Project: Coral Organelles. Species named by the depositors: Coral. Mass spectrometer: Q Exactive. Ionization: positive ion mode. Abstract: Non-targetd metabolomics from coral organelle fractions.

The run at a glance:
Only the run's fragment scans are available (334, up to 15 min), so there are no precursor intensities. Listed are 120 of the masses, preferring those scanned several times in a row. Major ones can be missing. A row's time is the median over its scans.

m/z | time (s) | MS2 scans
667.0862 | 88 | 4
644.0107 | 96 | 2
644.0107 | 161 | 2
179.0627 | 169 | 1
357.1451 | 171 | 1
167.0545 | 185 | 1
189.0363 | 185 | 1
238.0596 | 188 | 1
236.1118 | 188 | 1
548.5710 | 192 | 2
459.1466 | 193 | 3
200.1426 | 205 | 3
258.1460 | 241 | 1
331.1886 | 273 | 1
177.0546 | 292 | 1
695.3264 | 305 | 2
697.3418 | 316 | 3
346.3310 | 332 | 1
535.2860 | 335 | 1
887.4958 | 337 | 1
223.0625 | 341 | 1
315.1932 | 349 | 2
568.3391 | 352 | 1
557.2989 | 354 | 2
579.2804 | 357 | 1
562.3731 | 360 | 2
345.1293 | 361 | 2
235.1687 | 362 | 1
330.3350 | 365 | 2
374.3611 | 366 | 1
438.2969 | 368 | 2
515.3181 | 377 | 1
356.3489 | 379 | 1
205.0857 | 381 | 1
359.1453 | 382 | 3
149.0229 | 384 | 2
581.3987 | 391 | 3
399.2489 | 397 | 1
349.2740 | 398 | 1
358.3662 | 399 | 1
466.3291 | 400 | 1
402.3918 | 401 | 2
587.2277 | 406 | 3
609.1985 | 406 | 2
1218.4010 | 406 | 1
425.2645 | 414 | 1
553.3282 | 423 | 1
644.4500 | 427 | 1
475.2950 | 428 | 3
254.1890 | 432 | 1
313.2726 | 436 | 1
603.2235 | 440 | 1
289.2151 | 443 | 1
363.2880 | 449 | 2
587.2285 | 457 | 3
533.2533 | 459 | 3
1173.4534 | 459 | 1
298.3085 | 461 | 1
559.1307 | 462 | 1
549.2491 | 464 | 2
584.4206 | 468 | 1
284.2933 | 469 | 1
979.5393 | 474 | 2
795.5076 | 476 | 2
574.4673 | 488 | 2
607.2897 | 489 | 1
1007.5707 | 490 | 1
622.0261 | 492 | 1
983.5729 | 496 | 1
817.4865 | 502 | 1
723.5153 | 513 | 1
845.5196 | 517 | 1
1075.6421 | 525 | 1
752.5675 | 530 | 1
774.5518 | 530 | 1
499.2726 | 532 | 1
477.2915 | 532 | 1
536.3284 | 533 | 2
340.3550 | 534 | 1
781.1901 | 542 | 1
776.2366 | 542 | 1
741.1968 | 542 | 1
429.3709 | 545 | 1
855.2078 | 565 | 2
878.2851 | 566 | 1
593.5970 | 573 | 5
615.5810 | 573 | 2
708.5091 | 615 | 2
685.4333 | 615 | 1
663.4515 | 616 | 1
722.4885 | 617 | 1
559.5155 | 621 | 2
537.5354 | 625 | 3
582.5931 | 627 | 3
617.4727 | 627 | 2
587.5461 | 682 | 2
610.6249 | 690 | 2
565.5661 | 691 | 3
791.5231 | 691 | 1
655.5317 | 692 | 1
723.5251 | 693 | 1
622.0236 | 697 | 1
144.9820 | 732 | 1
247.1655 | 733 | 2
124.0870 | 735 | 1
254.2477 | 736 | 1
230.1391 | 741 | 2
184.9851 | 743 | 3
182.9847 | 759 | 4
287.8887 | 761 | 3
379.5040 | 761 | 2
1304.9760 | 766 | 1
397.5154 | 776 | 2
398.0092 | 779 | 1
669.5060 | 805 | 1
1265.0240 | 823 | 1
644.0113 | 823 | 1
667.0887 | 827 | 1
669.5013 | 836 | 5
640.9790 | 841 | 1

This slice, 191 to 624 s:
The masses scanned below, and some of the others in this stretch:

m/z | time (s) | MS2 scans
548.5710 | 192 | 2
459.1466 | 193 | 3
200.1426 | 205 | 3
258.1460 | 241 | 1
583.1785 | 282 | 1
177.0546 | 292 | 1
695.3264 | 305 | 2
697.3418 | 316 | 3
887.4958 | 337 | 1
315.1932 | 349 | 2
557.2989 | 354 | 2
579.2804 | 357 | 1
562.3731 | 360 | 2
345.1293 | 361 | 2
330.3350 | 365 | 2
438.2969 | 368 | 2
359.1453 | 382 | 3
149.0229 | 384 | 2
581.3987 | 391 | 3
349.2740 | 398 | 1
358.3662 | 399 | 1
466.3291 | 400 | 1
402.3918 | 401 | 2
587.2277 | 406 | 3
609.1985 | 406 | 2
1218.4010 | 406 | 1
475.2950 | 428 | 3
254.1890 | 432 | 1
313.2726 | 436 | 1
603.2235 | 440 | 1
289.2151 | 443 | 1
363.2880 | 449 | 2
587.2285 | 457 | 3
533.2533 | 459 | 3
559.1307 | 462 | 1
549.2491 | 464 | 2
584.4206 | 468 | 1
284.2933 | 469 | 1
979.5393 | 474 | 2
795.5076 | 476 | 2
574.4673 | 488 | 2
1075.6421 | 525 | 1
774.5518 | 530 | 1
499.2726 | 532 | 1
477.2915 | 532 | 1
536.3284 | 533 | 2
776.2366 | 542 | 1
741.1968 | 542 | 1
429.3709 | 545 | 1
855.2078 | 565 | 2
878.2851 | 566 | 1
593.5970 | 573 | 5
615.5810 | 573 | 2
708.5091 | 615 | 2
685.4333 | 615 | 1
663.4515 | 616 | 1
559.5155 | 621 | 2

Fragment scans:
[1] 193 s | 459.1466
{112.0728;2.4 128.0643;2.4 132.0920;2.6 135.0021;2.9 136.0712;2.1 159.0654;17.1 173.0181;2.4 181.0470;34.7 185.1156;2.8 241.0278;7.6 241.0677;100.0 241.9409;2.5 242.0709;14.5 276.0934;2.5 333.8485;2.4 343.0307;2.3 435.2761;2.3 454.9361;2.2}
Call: Composition C18H28NaO12+; not identified further.
Annotated peaks:
  241.0677 C9H14NaO6+
  181.0470 C7H10NaO4+
  159.0654 C7H11O4+

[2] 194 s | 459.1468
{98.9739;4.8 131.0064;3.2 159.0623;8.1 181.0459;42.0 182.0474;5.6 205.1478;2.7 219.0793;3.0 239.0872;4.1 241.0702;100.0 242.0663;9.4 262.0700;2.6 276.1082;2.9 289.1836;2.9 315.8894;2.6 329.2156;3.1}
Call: Composition C18H28NaO12+; not identified further. A better scan would help confirm this.
Annotated peaks:
  241.0702 C11H13O6+
  159.0623 C5H12NaO4+

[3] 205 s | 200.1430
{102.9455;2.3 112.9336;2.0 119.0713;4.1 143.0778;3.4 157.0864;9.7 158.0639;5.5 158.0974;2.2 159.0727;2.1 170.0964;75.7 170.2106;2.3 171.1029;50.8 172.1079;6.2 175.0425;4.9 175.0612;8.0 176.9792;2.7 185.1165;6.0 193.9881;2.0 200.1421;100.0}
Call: Best ion formula, uncertain: C14H18N+. The call may need more than this one scan.
Annotated peaks:
  200.1421 C14H18N+ (precursor)
  170.0964 C12H12N+

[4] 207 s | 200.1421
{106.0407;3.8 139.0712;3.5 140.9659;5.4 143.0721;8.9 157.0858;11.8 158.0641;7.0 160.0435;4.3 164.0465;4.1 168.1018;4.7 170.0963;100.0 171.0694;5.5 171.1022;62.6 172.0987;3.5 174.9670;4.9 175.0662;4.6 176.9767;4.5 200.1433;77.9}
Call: By mass alone: 171.1022 C9H15O3+, 170.0963 C12H12N+, 157.0858 C8H13O3+. No formula scored well. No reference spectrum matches.

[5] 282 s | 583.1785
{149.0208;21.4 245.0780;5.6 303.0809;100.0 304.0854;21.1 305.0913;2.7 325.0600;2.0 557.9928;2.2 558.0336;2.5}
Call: Composition C28H32NaO12+; not identified further. Likely class: Benzene and substituted derivatives.
Annotated peaks:
  245.0780 C12H14NaO4+
  149.0208 C6H6NaO3+

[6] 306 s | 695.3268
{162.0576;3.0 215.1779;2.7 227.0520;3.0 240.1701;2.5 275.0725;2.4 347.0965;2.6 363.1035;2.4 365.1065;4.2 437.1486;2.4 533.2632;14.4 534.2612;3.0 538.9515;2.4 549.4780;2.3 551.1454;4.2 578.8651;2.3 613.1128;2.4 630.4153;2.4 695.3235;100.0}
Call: Best ion formula, uncertain: C33H52NaO14+. A better scan would help confirm this.

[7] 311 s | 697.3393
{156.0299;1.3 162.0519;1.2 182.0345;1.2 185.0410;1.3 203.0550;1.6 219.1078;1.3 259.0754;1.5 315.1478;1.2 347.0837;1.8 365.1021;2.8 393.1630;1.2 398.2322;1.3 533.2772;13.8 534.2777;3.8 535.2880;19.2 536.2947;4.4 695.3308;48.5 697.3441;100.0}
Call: Best ion formula, uncertain: C33H54NaO14+. A better scan would help confirm this.

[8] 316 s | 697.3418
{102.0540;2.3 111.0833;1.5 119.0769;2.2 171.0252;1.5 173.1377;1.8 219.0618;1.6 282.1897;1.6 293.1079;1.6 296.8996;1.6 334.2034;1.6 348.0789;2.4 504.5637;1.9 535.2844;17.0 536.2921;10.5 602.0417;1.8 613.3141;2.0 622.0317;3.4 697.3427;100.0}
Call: Best ion formula, uncertain: C33H54NaO14+. A better scan would help confirm this.

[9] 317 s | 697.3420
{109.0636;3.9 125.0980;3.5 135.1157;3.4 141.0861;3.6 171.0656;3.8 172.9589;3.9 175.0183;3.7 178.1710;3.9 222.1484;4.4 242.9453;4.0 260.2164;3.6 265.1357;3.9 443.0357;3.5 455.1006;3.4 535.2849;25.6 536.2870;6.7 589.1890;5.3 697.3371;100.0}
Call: Best ion formula, uncertain: C33H54NaO14+. A better scan would help confirm this.

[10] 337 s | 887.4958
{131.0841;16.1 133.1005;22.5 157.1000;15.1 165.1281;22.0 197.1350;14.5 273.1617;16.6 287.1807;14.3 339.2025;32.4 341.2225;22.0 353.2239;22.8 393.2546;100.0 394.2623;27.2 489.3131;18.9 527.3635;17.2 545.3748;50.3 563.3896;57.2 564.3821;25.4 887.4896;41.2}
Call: Losses from the precursor: C12H20O10 to 563.3896. By mass alone: 165.1281 C11H17O+. No formula scored well. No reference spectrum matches.

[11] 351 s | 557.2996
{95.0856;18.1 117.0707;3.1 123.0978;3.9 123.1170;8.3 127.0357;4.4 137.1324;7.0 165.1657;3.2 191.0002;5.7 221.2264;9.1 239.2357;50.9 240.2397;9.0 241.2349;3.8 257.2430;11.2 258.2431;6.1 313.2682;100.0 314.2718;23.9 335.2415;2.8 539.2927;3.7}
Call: Best ion formula, uncertain: C25H49O11S+. A better scan would help confirm this.

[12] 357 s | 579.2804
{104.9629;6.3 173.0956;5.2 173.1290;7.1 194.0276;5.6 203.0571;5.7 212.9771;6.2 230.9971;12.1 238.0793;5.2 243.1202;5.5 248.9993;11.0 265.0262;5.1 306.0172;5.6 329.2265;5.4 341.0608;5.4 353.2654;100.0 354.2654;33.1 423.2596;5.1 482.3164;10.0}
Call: Tentatively the lipid SQMG 16:0 (C25H48O11S, [M+Na]+).
Annotated peaks:
  423.2596 C20H39O9+
  353.2654 C19H38NaO4+
  173.0956 C12H13O+

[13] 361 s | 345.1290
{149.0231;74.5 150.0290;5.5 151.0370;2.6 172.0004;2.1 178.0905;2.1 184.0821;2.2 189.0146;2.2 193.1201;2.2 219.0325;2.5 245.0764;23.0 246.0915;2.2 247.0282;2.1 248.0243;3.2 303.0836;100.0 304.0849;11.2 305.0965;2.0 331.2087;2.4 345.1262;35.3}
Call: Formula candidates: C14H21N2O8+, score 0.25. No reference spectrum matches.

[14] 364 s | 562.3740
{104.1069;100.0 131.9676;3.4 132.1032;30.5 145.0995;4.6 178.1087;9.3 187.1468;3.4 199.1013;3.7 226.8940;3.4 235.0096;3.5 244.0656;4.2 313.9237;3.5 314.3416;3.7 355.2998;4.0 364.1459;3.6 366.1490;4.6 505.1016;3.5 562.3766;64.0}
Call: [M+H]+ of C32H51NO7; probably LDGCC 22:6, CCC=CCC=CCC=CCC=CCC=CCC=CCCC(=O)OCC(O)COC(OCC[N+](C)(C)C)C(=O)[O-] or a near isomer. A better scan would help confirm this.
Annotated peaks:
  562.3766 C32H52NO7+ (precursor)
  104.1069 C5H14NO+

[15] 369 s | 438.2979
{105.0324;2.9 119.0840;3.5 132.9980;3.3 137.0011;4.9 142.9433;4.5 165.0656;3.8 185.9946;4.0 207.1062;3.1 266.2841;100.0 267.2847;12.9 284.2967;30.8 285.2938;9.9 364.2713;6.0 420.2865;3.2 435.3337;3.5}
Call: Best ion formula, uncertain: C21H45NO6P+. A better scan would help confirm this.
Annotated peaks:
  266.2841 C18H36N+

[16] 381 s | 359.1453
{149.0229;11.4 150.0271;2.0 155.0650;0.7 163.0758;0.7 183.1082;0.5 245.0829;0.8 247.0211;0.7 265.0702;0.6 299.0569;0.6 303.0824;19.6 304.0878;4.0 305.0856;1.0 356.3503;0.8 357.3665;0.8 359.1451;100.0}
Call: Losses from the precursor: C4H8 to 303.0824. Formula candidates: C15H23N2O8+, score 0.29. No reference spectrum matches.

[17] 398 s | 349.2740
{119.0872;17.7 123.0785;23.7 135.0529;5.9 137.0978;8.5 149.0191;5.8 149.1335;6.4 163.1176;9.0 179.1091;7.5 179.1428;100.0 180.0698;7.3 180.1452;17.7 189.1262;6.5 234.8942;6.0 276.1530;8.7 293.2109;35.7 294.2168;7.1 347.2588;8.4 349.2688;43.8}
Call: Composition C22H37O3+; not identified further.
Annotated peaks:
  293.2109 C18H29O3+
  179.1428 C12H19O+
  149.1335 C11H17+
Structure candidates, most likely first:
  12,15-Epoxy-13,14-dimethyleicosa-10,12,14-trienoic acid, CCCCCc1oc(C=CCCCCCCCCC(=O)O)c(C)c1C as [M+H]+: 0.12
  CCCC=Cc1oc(CCCCCCCCCCC(=O)O)c(C)c1C as [M+H]+: 0.11
  13-(5-pentylfuran-2-yl)tridec-8-enoic acid, CCCCCc1ccc(CCCCC=CCCCCCCC(=O)O)o1 as [M+H]+: 0.07
  C=C(C)CC=CC1OC(C)(CC(=C)C(C)CC=CC(O)CO)CC1C as [M+H]+ (in silico): 0.05
  Amphidinin A, C=C(C)CC=CC1OC(C)(CC(=C)C(C)CC(O)CC(O)CO)CC1C as [M+H-H2O]+: 0.03
  something else: 0.62

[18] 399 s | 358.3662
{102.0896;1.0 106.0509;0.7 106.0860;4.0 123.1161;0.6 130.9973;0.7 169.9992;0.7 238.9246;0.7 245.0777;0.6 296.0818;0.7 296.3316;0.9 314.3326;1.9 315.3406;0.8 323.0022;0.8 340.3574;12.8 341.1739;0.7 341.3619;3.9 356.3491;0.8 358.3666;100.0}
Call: Composition C22H48NO2+; not identified further.
Annotated peaks:
  358.3666 C22H48NO2+ (precursor)
  340.3574 C22H46NO+
  296.3316 C20H42N+
  123.1161 C9H15+

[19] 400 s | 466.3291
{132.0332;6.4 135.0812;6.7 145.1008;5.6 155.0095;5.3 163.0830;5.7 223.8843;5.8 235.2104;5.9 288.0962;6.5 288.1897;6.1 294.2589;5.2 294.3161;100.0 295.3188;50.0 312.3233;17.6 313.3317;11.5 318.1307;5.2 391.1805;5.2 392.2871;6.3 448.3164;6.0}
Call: Tentatively the lipid LPE O-18:1 (C23H48NO6P, [M+H]+). A better scan would help confirm this.
Annotated peaks:
  294.3161 C20H40N+
  145.1008 C11H13+
  135.0812 C9H11O+

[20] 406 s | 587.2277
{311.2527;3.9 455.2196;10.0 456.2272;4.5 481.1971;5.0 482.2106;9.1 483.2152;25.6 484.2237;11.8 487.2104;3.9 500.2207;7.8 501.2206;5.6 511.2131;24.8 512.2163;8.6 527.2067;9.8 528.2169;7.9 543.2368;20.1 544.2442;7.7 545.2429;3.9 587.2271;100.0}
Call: Losses from the precursor: CO2 to 543.2368, C2H4O2 to 527.2067. No formula scored well. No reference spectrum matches.

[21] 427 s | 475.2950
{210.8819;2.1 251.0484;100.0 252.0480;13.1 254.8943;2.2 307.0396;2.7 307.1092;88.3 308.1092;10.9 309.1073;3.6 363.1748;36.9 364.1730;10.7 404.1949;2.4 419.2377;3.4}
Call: Formula candidates: C30H39N2O3+, score 0.09. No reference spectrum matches.

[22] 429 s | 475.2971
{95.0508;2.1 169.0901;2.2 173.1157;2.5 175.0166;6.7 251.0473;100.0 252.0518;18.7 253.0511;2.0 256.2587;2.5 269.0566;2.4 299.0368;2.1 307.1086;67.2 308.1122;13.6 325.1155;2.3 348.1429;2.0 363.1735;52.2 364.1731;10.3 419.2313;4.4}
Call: Likely formula C28H43O4P ([M+H]+, ion C28H44O4P+). Likely class: Organic phosphoric acids and derivatives.
Annotated peaks:
  363.1735 C20H28O4P+
  307.1086 C16H20O4P+
  251.0473 C12H12O4P+
  175.0166 C6H8O4P+

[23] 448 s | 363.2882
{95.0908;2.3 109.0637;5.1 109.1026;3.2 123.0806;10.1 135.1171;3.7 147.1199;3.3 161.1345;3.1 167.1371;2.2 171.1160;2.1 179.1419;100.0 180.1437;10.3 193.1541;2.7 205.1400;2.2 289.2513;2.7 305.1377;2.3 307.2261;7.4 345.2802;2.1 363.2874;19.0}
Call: Best ion formula, uncertain: C23H39O3+. A better scan would help confirm this.

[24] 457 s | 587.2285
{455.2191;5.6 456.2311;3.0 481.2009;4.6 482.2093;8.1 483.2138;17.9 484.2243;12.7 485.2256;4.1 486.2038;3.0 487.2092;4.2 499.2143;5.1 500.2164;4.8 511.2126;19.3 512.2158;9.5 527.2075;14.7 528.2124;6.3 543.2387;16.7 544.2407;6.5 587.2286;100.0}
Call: Losses from the precursor: CO2 to 543.2387, C2H4O2 to 527.2075. No formula scored well. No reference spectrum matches.

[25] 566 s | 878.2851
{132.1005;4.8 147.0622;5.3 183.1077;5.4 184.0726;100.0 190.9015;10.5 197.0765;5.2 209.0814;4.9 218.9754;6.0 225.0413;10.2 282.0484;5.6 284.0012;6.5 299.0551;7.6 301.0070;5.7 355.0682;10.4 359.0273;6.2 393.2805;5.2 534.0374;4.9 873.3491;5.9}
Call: Reads as siloxane background ion. A better scan would help confirm this.

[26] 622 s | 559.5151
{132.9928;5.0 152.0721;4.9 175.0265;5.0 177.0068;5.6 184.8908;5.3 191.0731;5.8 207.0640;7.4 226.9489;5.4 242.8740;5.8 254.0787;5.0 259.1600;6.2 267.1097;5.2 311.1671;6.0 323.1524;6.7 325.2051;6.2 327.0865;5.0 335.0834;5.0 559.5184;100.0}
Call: Best ion formula, uncertain: C34H68N2NaO2+. This ion alone may not settle the call.

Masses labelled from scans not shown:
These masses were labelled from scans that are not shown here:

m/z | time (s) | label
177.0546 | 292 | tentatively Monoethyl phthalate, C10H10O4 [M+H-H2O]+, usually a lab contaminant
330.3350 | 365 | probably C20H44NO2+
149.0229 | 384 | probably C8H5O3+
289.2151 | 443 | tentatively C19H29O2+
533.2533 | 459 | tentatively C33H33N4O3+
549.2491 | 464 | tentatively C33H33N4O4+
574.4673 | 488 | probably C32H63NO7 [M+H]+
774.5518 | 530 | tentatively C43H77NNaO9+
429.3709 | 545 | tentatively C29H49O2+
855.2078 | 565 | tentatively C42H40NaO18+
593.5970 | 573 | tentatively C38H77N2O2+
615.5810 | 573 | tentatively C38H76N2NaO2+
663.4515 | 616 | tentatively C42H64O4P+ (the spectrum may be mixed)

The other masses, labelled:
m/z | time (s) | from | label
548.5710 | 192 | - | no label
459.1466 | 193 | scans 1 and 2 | C18H28NaO12+
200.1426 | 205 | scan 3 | tentatively C14H18N+
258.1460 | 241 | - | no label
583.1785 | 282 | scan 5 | C28H32NaO12+
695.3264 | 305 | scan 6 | tentatively C33H52NaO14+
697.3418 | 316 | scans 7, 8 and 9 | tentatively C33H54NaO14+
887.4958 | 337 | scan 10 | no label
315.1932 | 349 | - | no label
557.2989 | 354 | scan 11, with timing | probably [M+H]+ of the molecule that gives 579.2804 (tentatively SQMG 16:0)
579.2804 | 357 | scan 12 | tentatively SQMG 16:0, C25H48O11S [M+Na]+
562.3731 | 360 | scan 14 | likely LDGCC 22:6 or an isomer, C32H51NO7 [M+H]+
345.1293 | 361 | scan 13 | no label
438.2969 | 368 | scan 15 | tentatively C21H45NO6P+
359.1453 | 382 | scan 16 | no label
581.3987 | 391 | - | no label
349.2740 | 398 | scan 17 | C22H37O3+
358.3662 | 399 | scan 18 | C22H48NO2+
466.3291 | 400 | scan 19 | tentatively LPE O-18:1, C23H48NO6P [M+H]+
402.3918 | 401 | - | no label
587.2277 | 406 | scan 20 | no label
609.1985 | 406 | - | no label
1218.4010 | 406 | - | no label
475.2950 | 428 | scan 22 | probably C28H43O4P [M+H]+
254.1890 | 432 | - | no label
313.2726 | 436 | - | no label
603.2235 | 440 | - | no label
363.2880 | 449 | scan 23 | tentatively C23H39O3+
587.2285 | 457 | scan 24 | no label
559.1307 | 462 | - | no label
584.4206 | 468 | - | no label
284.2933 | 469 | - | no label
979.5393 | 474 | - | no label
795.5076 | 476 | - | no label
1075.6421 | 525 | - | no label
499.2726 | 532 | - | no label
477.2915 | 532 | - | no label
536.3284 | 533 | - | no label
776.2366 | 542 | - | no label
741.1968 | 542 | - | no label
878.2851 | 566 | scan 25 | probably a siloxane background ion
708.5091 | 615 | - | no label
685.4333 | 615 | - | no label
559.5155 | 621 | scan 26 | tentatively C34H68N2NaO2+

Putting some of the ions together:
- At 357 s, 2 masses probably come from one molecule, tentatively SQMG 16:0 (C25H48O11S): 579.2804 [M+Na]+ and 557.2989 [M+H]+.